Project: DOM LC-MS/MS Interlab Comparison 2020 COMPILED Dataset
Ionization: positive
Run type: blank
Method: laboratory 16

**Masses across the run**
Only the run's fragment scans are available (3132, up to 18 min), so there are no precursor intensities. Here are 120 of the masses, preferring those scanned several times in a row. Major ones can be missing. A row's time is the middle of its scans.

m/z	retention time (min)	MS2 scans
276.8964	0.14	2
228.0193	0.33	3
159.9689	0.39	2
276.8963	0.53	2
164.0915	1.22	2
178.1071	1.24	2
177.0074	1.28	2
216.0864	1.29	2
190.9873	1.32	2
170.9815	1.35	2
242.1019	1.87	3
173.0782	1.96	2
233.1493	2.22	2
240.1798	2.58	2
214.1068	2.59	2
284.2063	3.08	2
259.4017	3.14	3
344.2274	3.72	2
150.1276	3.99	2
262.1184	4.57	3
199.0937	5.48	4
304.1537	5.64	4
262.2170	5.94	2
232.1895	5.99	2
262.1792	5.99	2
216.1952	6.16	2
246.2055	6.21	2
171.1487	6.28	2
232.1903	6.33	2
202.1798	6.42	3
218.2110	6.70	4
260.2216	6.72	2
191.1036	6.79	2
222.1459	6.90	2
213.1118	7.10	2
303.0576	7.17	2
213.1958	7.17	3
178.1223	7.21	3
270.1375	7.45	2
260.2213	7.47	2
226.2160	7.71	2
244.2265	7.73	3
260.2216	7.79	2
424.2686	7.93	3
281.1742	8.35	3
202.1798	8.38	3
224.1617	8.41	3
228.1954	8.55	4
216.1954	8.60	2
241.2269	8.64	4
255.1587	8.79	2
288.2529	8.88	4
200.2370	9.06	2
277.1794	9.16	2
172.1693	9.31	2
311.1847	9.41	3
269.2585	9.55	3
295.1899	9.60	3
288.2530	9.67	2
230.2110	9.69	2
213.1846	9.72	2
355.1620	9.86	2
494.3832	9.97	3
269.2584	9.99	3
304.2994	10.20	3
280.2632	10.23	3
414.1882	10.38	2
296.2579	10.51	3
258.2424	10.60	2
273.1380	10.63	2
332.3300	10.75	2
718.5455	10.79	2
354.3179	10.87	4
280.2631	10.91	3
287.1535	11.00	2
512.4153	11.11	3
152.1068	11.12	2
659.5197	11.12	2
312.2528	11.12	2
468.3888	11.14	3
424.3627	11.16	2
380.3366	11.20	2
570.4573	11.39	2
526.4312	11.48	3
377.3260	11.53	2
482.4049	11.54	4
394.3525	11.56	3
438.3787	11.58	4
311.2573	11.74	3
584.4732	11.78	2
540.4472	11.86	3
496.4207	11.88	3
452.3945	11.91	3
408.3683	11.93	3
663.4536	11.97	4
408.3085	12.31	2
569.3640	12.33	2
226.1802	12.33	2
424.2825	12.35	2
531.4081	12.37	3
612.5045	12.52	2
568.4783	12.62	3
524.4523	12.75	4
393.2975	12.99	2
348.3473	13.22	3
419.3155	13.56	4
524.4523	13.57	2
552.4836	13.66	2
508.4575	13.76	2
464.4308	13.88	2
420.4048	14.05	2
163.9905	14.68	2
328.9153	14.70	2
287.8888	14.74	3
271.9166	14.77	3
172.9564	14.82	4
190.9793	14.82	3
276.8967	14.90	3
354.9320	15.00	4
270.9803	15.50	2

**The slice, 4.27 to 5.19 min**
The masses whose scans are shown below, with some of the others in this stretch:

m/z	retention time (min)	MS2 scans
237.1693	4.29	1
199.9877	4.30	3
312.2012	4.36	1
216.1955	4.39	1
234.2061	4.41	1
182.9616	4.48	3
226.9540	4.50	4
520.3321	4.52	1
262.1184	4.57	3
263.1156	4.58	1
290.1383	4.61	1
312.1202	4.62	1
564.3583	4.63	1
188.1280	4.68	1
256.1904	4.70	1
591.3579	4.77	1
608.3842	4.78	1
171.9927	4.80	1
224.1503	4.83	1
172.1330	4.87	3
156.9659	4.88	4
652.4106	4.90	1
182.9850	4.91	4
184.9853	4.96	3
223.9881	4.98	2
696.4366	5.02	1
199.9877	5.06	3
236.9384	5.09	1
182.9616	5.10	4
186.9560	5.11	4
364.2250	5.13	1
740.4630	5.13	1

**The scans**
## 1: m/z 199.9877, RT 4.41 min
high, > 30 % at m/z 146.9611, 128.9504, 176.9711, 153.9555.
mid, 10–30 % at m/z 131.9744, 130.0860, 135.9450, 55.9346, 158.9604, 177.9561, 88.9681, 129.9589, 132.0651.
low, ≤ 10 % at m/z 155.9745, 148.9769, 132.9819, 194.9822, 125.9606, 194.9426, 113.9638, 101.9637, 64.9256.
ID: Reads as inorganic or metal-containing ion.

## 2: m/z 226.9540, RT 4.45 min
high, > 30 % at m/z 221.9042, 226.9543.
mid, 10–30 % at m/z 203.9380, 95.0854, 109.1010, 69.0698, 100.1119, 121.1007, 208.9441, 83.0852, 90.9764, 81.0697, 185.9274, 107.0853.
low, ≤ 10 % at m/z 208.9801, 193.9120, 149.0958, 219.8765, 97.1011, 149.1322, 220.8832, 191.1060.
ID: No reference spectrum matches. No confident formula. Precursor loses H2O to 208.9441.

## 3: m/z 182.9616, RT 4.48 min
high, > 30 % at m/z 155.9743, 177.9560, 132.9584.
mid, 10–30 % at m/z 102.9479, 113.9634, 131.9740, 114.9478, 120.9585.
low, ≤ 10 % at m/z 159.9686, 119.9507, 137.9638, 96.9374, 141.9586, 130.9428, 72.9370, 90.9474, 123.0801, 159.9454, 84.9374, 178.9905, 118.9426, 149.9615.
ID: Reads as inorganic or metal-containing ion.

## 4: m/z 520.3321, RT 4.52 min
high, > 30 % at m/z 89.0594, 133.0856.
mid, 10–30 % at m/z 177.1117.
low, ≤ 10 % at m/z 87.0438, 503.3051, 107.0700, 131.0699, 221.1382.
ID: [M+NH4]+, C22H46O12, OCCOCCOCCOCCOCCOCCOCCOCCOCCOCCOCCO, undecaethylene glycol [level 2] Stereochemistry is not determined.
Peak assignments:
87.0438 C4H7O2+
89.0594 C4H9O2+ (piece *CCOCCO)
131.0699 C6H11O3+
133.0856 C6H13O3+ (piece *CCOCCOCCO)
177.1117 C8H17O4+ (piece *CCOCCOCCOCCO)
221.1382 C10H21O5+ (piece *CCOCCOCCOCCOCCO)
503.3051 C22H47O12+ (loss of NH3)

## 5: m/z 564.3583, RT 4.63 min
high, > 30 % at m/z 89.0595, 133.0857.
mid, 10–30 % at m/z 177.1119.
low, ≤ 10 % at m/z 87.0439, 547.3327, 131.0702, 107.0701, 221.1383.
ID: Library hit: dodecaethylene glycol; C24H50O13; [M+NH4]+; OCCOCCOCCOCCOCCOCCOCCOCCOCCOCCOCCOCCO. Regioisomers cannot be ruled out by MS2.
Peak assignments:
87.0439 C4H7O2+
89.0595 C4H9O2+ (piece *CCOCCO)
131.0702 C6H11O3+
133.0857 C6H13O3+ (piece *CCOCCOCCO)
177.1119 C8H17O4+ (piece *CCOCCOCCOCCO)
221.1383 C10H21O5+ (piece *CCOCCOCCOCCOCCO)
547.3327 C24H51O13+ (loss of NH3)

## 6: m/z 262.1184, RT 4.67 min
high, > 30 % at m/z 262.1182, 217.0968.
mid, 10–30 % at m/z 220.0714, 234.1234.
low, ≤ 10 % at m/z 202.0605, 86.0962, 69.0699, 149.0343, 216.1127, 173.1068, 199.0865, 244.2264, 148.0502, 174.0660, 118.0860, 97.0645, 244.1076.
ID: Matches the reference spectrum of Imazapyr. Formula C13H15N3O3, ion [M+H]+, structure CC(C)C1(C)N=C(c2ncccc2C(=O)O)NC1=O.
Peak assignments:
69.0699 C5H9+
86.0962 C5H12N+
97.0645 C6H9O+
148.0502 C7H6N3O+
149.0343 C7H5N2O2+
173.1068 C11H13N2+ (loss of C2H3NO3)
174.0660 C9H8N3O+ (loss of C4H8O2)
199.0865 C12H11N2O+ (loss of CH5NO2)
202.0605 C10H8N3O2+ (loss of C3H8O)
216.1127 C12H14N3O+ (loss of CH2O2)
217.0968 C12H13N2O2+ (loss of CH3NO)
220.0714 C10H10N3O3+ (loss of C3H6)
234.1234 C12H16N3O2+ (loss of CO)
244.1076 C13H14N3O2+ (loss of H2O)
262.1182 C13H16N3O3+ (precursor)

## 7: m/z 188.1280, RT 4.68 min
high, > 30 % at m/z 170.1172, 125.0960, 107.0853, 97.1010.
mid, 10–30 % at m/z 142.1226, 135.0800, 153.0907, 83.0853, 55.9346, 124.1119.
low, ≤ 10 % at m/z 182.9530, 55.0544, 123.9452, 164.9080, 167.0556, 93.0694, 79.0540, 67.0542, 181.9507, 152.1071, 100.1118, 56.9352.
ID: Tentatively 9-amino-9-oxononanoic acid, NC(=O)CCCCCCCC(=O)O (C9H17NO3, [M+H]+).
Ranked candidates for C9H17NO3 [M+H]+:
9-amino-9-oxononanoic acid, NC(=O)CCCCCCCC(=O)O: 0.50
8-amino-7-oxononanoic acid, CC(N)C(=O)CCCCCC(=O)O: 0.07
8-amino-2-methyl-8-oxooctanoic acid, CC(CCCCCC(N)=O)C(=O)O: 0.05
something else: 0.38
Peak assignments:
55.0544 C4H7+
67.0542 C5H7+
79.0540 C6H7+
83.0853 C6H11+
93.0694 C7H9+
97.1010 C7H13+ (loss of C2H5NO3)
100.1118 C6H14N+ (loss of C3H4O3)
107.0853 C8H11+
124.1119 C8H14N+ (loss of CH2O2 + H2O)
125.0960 C8H13O+ (loss of CH5NO2)
135.0800 C9H11O+ (loss of 2 H2O + NH3)
142.1226 C8H16NO+ (loss of CH2O2)
152.1071 C9H14NO+ (loss of 2 H2O)
153.0907 C9H13O2+ (loss of H2O + NH3)
170.1172 C9H16NO2+ (loss of H2O)

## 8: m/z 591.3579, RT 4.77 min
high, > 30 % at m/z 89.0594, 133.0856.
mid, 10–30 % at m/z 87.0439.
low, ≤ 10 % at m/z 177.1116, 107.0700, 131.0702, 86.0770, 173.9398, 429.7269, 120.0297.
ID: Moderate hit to HO-PEG13-OH, OCCOCCOCCOCCOCCOCCOCCOCCOCCOCCOCCOCCOCCO; C26H54O14 as [M+H]+. The formula is firmer than the structure.
Peak assignments:
87.0439 C4H7O2+
89.0594 C4H9O2+
131.0702 C6H11O3+
133.0856 C6H13O3+
177.1116 C8H17O4+

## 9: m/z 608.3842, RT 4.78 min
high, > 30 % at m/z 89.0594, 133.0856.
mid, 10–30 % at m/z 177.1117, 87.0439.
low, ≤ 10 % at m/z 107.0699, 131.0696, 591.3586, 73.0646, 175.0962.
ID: Appears at about the same time as scan 8, and the two masses fit one molecule, C26H54O14, as [M+H]+ there and [M+NH4]+ here. Formula C26H54O14, ion [M+NH4]+. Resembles HO-PEG13-OH (OCCOCCOCCOCCOCCOCCOCCOCCOCCOCCOCCOCCOCCO) but not peak for peak; possibly an isomer.
Peak assignments:
73.0646 C4H9O+
87.0439 C4H7O2+
89.0594 C4H9O2+
133.0856 C6H13O3+
177.1117 C8H17O4+

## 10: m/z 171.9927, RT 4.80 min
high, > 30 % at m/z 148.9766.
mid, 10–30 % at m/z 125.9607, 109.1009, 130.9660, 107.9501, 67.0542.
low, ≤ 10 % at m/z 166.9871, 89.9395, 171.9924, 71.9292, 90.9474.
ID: Reads as inorganic or metal-containing ion.

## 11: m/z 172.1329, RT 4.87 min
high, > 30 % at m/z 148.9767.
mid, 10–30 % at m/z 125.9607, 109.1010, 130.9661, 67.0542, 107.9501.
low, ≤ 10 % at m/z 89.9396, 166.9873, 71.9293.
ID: Likely formula C9H14O2 ([M+NH4]+, ion C9H18NO2+). Some main peaks are unassigned, so the spectrum may be mixed.

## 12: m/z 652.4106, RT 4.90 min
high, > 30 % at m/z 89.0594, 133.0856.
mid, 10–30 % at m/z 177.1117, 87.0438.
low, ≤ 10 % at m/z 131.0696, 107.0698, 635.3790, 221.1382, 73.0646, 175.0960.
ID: [M+NH4]+ of C28H58O15. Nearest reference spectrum HO-PEG14-OH, C(COCCOCCOCCOCCOCCO)OCCOCCOCCOCCOCCOCCOCCOCCO; the fit is partial, so an isomer is as likely.
Peak assignments:
73.0646 C4H9O+
87.0438 C4H7O2+
89.0594 C4H9O2+
131.0696 C6H11O3+
133.0856 C6H13O3+
175.0960 C8H15O4+
177.1117 C8H17O4+
221.1382 C10H21O5+

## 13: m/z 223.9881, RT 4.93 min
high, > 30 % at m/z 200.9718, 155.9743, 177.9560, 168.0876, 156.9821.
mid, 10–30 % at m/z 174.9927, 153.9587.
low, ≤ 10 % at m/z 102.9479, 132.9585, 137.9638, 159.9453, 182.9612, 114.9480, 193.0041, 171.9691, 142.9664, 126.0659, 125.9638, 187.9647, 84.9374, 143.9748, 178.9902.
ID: Reads as inorganic or metal-containing ion.

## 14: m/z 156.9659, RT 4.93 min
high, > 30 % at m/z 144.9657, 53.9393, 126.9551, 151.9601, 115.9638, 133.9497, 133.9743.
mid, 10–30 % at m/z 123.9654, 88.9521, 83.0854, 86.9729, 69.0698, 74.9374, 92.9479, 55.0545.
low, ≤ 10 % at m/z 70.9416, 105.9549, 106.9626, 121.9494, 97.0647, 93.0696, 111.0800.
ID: Reads as inorganic or metal-containing ion.

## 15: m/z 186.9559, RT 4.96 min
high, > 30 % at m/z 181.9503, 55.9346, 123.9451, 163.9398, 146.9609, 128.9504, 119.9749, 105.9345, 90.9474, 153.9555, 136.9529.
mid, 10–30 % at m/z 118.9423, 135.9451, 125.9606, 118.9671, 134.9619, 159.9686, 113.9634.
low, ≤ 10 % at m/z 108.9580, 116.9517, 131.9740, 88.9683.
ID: Reads as inorganic or metal-containing ion.

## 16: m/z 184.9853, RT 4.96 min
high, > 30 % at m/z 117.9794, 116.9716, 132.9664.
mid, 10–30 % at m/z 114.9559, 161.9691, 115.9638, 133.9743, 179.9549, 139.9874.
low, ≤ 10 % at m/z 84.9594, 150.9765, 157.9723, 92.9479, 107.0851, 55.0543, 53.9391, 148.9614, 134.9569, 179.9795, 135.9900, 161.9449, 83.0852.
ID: Reads as inorganic or metal-containing ion.

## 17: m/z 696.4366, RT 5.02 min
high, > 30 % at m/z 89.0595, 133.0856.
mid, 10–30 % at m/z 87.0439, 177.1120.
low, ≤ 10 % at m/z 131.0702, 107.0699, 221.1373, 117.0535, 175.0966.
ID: [M+NH4]+ of C30H62O16, probably HO-PEG15-OH, OCCOCCOCCOCCOCCOCCOCCOCCOCCOCCOCCOCCOCCOCCOCCO.
Ranked candidates for C30H62O16 [M+NH4]+:
HO-PEG15-OH, OCCOCCOCCOCCOCCOCCOCCOCCOCCOCCOCCOCCOCCOCCOCCO: 0.89
something else: 0.11
Peak assignments:
87.0439 C4H7O2+
89.0595 C4H9O2+ (piece *CCOCCO)
131.0702 C6H11O3+
133.0856 C6H13O3+ (piece *CCOCCOCCO)
177.1120 C8H17O4+ (piece *CCOCCOCCOCCO)

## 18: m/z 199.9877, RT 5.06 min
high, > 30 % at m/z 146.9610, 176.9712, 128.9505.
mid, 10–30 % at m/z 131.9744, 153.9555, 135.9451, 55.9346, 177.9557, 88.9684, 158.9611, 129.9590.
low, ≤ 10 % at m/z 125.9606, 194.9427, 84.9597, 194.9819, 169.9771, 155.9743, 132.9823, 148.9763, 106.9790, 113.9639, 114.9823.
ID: Reads as inorganic or metal-containing ion.

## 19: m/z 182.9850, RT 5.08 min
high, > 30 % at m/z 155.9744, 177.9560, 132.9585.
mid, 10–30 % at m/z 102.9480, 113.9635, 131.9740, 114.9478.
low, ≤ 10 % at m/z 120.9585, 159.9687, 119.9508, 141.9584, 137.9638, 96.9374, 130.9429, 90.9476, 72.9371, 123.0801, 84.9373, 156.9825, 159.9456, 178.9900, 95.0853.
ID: Reads as inorganic or metal-containing ion.

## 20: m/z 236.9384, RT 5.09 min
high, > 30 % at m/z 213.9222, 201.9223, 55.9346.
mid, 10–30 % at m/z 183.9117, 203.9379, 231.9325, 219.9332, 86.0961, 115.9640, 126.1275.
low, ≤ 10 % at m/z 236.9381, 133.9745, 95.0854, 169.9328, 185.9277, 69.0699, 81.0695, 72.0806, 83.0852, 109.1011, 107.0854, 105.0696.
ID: Reads as inorganic or metal-containing ion.

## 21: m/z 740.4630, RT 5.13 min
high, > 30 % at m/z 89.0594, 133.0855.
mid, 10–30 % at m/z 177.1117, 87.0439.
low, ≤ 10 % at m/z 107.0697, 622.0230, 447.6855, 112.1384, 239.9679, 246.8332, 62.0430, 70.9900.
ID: [M+NH4]+ of C32H66O17, probably HO-PEG16-OH, OCCOCCOCCOCCOCCOCCOCCOCCOCCOCCOCCOCCOCCOCCOCCOCCO.
Ranked candidates for C32H66O17 [M+NH4]+:
HO-PEG16-OH, OCCOCCOCCOCCOCCOCCOCCOCCOCCOCCOCCOCCOCCOCCOCCOCCO: 0.83
something else: 0.17
Peak assignments:
87.0439 C4H7O2+
89.0594 C4H9O2+ (piece *CCOCCO)
133.0855 C6H13O3+ (piece *CCOCCOCCO)
177.1117 C8H17O4+ (piece *CCOCCOCCOCCO)

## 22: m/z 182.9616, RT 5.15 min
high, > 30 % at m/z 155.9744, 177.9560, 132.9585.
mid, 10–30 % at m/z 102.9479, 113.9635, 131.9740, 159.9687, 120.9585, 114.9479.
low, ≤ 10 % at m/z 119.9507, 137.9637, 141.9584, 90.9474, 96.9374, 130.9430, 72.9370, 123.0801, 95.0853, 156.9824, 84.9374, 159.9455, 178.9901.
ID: Reads as inorganic or metal-containing ion.

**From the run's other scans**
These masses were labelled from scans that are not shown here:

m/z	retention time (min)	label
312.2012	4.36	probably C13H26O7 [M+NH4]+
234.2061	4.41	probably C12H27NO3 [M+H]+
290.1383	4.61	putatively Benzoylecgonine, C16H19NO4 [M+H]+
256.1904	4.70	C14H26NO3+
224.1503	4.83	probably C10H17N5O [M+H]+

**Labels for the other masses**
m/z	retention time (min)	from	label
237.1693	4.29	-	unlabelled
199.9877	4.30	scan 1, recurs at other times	probably an inorganic or metal-containing ion (perhaps background, or a peak's tail)
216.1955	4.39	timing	probably [M+H-H2O]+ of the molecule that gives 234.2061 (C12H27NO3)
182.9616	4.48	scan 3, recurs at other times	probably an inorganic or metal-containing ion (perhaps background, or a peak's tail)
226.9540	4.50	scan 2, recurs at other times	unlabelled (perhaps background, or a peak's tail)
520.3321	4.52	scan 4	putatively undecaethylene glycol, C22H46O12 [M+NH4]+, usually a lab contaminant
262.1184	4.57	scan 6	putatively Imazapyr, C13H15N3O3 [M+H]+
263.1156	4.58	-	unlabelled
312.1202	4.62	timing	probably [M+Na]+ of the molecule that gives 290.1383 (putatively Benzoylecgonine)
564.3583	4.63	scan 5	putatively dodecaethylene glycol, C24H50O13 [M+NH4]+, usually a lab contaminant
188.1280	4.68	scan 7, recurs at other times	tentatively 9-amino-9-oxononanoic acid, C9H17NO3 [M+H]+ (perhaps background, or a peak's tail)
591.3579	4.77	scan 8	tentatively HO-PEG13-OH or an isomer, C26H54O14 [M+H]+, usually a lab contaminant
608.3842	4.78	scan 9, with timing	probably [M+NH4]+ of the molecule that gives 591.3579 (tentatively HO-PEG13-OH or an isomer), usually a lab contaminant
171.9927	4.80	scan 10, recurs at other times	probably an inorganic or metal-containing ion (perhaps background, or a peak's tail)
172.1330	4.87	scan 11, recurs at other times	probably C9H14O2 [M+NH4]+ (the spectrum may be mixed) (perhaps background, or a peak's tail)
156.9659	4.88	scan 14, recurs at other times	probably an inorganic or metal-containing ion (perhaps background, or a peak's tail)
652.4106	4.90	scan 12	tentatively HO-PEG14-OH or an isomer, C28H58O15 [M+NH4]+, usually a lab contaminant
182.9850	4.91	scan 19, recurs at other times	probably an inorganic or metal-containing ion (perhaps background, or a peak's tail)
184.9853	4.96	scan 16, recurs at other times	probably an inorganic or metal-containing ion (perhaps background, or a peak's tail)
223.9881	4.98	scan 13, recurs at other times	probably an inorganic or metal-containing ion (perhaps background, or a peak's tail)
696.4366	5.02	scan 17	likely HO-PEG15-OH, C30H62O16 [M+NH4]+, usually a lab contaminant
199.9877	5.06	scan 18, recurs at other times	probably an inorganic or metal-containing ion (perhaps background, or a peak's tail)
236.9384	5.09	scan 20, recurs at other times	probably an inorganic or metal-containing ion (perhaps background, or a peak's tail)
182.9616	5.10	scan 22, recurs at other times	probably an inorganic or metal-containing ion (perhaps background, or a peak's tail)
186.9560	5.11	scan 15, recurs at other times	probably an inorganic or metal-containing ion (perhaps background, or a peak's tail)
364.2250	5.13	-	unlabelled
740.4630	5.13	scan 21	likely HO-PEG16-OH, C32H66O17 [M+NH4]+, usually a lab contaminant

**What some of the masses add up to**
- At 4.41 min, 2 masses probably come from one molecule, C12H27NO3: 234.2061 [M+H]+ and 216.1955 [M+H-H2O]+.
- At 4.61 min, 2 masses probably come from one molecule, putatively Benzoylecgonine (C16H19NO4): 290.1383 [M+H]+ and 312.1202 [M+Na]+.
- At 4.77 min, 2 masses probably come from one molecule, tentatively HO-PEG13-OH or an isomer (C26H54O14), usually a lab contaminant: 591.3579 [M+H]+ and 608.3842 [M+NH4]+.